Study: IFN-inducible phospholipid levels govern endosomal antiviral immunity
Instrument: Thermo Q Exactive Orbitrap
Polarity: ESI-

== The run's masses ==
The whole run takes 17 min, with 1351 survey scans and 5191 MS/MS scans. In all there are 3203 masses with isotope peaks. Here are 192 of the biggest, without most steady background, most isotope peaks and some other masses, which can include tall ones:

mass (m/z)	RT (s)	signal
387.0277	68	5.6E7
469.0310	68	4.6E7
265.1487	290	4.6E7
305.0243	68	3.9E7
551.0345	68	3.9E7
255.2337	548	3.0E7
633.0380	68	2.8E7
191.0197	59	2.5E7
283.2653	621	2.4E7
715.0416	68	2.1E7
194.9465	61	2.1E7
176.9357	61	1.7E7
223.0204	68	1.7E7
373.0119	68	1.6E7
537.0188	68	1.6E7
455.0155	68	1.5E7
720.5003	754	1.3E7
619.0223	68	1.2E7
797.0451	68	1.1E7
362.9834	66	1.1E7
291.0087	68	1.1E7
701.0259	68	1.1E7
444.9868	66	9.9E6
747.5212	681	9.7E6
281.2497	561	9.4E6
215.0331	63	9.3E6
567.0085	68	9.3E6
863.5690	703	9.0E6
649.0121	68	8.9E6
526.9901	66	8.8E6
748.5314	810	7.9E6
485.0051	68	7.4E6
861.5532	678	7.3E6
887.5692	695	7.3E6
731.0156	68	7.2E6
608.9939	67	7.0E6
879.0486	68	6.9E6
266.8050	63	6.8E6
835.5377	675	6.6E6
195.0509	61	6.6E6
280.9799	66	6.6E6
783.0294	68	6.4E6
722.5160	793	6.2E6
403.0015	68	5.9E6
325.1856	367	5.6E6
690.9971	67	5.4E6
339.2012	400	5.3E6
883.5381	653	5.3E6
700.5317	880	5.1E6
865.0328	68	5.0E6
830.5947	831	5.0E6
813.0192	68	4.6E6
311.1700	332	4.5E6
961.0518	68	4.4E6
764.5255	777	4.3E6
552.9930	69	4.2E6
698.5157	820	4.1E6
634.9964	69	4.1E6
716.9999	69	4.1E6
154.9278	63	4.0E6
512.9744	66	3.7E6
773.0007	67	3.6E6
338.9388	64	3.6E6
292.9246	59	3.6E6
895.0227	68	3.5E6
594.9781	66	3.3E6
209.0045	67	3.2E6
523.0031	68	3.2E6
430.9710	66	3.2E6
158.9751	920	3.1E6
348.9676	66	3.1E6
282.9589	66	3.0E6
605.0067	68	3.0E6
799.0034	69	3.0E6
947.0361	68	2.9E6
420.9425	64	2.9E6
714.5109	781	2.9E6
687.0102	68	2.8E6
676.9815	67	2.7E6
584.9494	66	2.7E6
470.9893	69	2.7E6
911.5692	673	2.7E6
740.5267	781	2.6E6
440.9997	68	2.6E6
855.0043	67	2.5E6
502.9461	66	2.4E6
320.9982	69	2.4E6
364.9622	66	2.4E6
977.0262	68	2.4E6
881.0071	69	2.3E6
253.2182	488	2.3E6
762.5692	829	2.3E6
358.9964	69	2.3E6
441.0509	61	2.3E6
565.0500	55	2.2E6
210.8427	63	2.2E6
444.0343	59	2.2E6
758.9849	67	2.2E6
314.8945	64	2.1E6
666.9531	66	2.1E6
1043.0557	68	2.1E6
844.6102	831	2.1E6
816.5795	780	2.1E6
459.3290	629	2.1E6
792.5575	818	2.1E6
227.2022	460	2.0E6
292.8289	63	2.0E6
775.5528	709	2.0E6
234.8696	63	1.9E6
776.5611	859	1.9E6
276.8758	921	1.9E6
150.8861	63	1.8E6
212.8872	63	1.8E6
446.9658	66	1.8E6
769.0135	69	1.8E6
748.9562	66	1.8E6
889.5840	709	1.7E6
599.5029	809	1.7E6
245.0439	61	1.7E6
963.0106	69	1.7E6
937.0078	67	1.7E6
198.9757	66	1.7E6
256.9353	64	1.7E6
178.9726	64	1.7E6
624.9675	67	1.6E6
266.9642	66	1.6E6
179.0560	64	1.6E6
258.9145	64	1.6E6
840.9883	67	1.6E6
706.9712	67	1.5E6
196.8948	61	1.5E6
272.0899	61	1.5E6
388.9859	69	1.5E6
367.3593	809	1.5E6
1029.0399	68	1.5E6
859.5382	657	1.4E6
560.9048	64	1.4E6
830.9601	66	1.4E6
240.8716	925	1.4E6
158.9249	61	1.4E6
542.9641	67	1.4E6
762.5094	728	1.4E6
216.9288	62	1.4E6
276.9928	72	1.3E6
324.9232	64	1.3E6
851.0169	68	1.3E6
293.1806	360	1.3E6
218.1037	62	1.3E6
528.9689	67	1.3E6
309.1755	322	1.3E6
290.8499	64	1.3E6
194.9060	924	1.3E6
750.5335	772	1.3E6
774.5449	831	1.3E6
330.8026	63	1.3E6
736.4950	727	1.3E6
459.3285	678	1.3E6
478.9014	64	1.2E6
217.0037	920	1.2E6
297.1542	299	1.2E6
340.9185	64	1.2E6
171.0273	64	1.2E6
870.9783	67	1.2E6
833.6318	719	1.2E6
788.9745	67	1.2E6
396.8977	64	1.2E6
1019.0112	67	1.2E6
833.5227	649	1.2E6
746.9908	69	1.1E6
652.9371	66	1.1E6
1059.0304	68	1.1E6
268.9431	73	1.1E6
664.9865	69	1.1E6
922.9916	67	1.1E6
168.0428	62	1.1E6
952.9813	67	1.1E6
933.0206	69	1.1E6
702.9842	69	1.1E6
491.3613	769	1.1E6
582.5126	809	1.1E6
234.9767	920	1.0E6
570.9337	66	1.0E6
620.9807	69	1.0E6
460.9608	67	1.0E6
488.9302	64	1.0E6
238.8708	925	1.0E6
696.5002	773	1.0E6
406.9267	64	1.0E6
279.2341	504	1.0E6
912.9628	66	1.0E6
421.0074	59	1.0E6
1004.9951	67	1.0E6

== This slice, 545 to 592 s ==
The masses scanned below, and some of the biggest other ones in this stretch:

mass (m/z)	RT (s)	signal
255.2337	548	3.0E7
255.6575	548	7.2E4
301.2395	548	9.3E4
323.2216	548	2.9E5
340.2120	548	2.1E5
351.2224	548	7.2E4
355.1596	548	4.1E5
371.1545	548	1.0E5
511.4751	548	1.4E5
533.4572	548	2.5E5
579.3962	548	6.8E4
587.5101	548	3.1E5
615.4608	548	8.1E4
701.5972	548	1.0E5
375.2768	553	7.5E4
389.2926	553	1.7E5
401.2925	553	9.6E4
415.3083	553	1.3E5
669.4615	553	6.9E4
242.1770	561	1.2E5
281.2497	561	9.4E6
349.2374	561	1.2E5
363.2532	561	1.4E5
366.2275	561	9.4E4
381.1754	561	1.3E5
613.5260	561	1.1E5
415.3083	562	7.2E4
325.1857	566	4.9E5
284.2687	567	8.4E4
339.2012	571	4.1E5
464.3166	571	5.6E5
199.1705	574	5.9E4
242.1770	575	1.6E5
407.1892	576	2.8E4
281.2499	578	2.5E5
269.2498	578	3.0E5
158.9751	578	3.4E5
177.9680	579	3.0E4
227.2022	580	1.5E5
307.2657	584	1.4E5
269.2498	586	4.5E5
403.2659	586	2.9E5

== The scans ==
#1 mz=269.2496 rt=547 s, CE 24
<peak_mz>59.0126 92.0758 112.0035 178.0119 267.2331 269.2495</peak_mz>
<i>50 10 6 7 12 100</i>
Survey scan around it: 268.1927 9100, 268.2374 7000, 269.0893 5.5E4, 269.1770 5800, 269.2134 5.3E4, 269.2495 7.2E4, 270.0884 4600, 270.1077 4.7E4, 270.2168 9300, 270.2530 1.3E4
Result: Ion formula C17H33O2-; adduct and structure open. The spectrum may be mixed.

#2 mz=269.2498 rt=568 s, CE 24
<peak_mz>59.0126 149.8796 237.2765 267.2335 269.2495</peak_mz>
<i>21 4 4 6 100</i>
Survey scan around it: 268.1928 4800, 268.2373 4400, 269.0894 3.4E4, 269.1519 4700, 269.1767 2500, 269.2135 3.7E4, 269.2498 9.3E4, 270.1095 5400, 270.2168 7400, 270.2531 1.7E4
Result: Ion formula C17H33O2-; adduct and structure open.

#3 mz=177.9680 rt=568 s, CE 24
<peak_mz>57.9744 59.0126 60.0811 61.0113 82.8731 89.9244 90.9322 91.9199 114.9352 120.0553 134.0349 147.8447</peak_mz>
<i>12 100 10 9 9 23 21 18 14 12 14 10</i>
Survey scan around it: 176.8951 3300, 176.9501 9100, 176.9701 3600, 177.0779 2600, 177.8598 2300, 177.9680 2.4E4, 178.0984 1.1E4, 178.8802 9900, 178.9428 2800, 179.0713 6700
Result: Likely inorganic or metal-containing ion. (p = 0.80)

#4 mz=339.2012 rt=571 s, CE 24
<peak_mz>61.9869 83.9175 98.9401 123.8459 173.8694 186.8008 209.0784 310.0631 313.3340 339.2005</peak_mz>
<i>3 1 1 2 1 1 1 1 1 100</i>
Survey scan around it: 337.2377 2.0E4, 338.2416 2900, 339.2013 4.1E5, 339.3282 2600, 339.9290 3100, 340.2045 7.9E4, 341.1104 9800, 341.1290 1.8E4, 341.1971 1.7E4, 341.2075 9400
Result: Ion formula probably C19H31O3S-. A better scan would help confirm this.

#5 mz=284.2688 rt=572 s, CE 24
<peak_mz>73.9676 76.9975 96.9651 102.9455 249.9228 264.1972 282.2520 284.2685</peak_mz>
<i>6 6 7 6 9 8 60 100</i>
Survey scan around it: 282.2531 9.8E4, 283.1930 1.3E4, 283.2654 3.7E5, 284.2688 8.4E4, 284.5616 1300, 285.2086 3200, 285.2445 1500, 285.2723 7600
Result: Ion formula C18H35O2-; adduct and structure open. What was isolated is the M+1 isotope of that ion.

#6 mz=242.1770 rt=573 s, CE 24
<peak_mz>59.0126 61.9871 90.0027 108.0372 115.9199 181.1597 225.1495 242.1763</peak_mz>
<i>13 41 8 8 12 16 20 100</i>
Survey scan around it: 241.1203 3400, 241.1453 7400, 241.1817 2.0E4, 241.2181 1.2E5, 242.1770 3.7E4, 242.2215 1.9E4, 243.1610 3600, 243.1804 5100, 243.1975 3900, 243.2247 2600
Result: Ion formula probably C13H24NO3-. The call may need more than this one scan.

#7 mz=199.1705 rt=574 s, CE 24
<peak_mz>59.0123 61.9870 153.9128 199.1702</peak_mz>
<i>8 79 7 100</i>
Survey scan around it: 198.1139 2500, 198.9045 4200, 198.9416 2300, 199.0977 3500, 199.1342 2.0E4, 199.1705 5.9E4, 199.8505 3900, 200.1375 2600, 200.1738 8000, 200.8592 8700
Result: Ion formula probably C12H23O2-. A better scan would help confirm this.

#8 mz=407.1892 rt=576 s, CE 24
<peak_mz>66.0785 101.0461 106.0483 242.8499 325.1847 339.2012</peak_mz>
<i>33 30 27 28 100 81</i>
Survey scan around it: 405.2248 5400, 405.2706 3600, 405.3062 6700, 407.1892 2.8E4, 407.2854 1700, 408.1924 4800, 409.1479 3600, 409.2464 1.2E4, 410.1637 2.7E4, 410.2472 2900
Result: Ion formula probably C20H32NaO5S-. This ion alone may not settle the call. (p = 0.56).
Peak formulas, by exact mass: 325.1847 = C18H29O3S- (C2H3NaO2 lost); 339.2012 = C19H31O3S- (CHNaO2 lost)

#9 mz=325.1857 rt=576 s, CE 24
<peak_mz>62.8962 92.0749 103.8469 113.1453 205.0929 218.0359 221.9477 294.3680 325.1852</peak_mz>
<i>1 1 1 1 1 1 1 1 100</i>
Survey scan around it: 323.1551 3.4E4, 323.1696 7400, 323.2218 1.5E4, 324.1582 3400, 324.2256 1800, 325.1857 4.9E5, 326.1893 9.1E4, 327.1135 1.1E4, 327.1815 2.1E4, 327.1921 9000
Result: Ion formula C18H29O3S-; adduct and structure open. A better scan would help confirm this.

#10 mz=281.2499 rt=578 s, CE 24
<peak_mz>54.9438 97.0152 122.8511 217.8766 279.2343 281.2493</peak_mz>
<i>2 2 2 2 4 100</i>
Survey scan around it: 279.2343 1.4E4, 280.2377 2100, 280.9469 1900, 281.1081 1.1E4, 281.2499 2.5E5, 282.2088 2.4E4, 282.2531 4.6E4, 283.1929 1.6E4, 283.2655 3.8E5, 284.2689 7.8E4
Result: Ion formula C18H33O2-; adduct and structure open.

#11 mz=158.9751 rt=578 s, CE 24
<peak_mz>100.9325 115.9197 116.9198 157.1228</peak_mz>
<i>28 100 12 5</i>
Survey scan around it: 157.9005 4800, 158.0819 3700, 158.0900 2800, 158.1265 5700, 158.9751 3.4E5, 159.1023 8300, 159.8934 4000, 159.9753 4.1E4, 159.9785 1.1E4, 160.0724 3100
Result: Likely inorganic or metal-containing ion. (p = 0.80)

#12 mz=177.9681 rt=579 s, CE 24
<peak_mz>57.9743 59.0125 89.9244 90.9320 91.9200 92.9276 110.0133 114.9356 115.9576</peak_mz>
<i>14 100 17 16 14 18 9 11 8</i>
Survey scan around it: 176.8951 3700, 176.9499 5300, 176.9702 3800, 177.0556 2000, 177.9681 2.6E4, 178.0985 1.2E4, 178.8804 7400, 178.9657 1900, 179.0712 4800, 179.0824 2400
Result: Likely inorganic or metal-containing ion. (p = 0.80)

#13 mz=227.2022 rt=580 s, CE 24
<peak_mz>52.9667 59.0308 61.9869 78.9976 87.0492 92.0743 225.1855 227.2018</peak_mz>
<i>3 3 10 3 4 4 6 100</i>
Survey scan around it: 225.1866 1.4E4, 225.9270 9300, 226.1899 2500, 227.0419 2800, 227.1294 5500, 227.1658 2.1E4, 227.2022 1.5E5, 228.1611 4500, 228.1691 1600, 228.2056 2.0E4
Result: Ion formula probably C14H27O2-. A better scan would help confirm this.

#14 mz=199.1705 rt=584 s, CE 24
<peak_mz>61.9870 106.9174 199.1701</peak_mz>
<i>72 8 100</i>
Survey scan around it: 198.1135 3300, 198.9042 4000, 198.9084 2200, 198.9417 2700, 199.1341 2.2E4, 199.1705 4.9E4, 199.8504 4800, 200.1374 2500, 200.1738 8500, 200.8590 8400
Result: Likely inorganic or metal-containing ion. (p = 0.80)

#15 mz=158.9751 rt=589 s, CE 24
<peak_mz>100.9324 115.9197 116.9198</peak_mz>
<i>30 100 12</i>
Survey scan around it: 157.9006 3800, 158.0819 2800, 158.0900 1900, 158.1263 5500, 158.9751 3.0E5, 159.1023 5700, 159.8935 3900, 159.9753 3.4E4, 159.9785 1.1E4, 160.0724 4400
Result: Likely inorganic or metal-containing ion. (p = 0.80)

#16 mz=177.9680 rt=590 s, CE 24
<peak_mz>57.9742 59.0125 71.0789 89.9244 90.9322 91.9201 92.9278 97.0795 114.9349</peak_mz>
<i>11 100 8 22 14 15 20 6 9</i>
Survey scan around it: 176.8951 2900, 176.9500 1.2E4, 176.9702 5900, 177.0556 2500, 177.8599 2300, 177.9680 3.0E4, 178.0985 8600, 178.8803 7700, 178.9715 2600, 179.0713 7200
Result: Likely inorganic or metal-containing ion. (p = 0.80)

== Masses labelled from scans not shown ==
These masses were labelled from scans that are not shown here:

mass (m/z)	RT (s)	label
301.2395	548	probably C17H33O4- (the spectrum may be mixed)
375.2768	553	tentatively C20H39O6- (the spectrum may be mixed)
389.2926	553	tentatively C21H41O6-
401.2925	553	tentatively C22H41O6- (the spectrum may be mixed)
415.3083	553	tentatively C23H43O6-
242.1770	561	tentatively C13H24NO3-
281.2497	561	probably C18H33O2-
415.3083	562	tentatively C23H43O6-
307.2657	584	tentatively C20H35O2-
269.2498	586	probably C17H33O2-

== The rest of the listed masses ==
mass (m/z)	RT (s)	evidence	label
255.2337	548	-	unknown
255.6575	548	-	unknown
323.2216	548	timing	probably [M-H+HCOONa]- of the molecule that gives 301.2395 (C16H32O2)
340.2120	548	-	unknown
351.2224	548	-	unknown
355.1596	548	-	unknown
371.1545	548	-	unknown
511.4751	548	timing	probably [2M-H]- of the molecule that gives 301.2395 (C16H32O2)
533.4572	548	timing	probably [2M+Na-2H]- of the molecule that gives 301.2395 (C16H32O2)
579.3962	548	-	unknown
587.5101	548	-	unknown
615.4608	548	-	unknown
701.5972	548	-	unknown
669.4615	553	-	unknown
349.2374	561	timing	probably [M-H+HCOONa]- of the molecule that gives 281.2497 (C18H34O2)
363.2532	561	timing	probably [M-H+CH3COONa]- of the molecule that gives 281.2497 (C18H34O2)
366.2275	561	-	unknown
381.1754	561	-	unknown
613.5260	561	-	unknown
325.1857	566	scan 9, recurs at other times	probably C18H29O3S- (perhaps background, or a peak's tail)
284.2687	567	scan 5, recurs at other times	perhaps an isotope peak of C18H35O2- (perhaps background, or a peak's tail)
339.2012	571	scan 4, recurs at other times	tentatively C19H31O3S- (perhaps background, or a peak's tail)
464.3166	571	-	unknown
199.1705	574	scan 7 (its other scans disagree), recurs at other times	tentatively C12H23O2- (perhaps background, or a peak's tail)
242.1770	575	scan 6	tentatively C13H24NO3-
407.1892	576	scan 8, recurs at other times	tentatively C20H32NaO5S- (perhaps background, or a peak's tail)
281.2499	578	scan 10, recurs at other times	probably C18H33O2- (perhaps background, or a peak's tail)
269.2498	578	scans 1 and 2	probably C17H33O2- (the spectrum may be mixed)
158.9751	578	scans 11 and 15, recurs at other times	probably an inorganic or metal-containing ion (perhaps background, or a peak's tail)
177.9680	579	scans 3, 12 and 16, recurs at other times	probably an inorganic or metal-containing ion (perhaps background, or a peak's tail)
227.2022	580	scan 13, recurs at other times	tentatively C14H27O2- (perhaps background, or a peak's tail)
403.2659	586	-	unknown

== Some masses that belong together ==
- At 548 s, 4 masses probably come from one molecule, C16H32O2: 301.2395 [M+HCOO]-, 323.2216 [M-H+HCOONa]-, 511.4751 [2M-H]- and 533.4572 [2M+Na-2H]-.
- At 561 s, 3 masses probably come from one molecule, C18H34O2: 281.2497 [M-H]-, 349.2374 [M-H+HCOONa]- and 363.2532 [M-H+CH3COONa]-.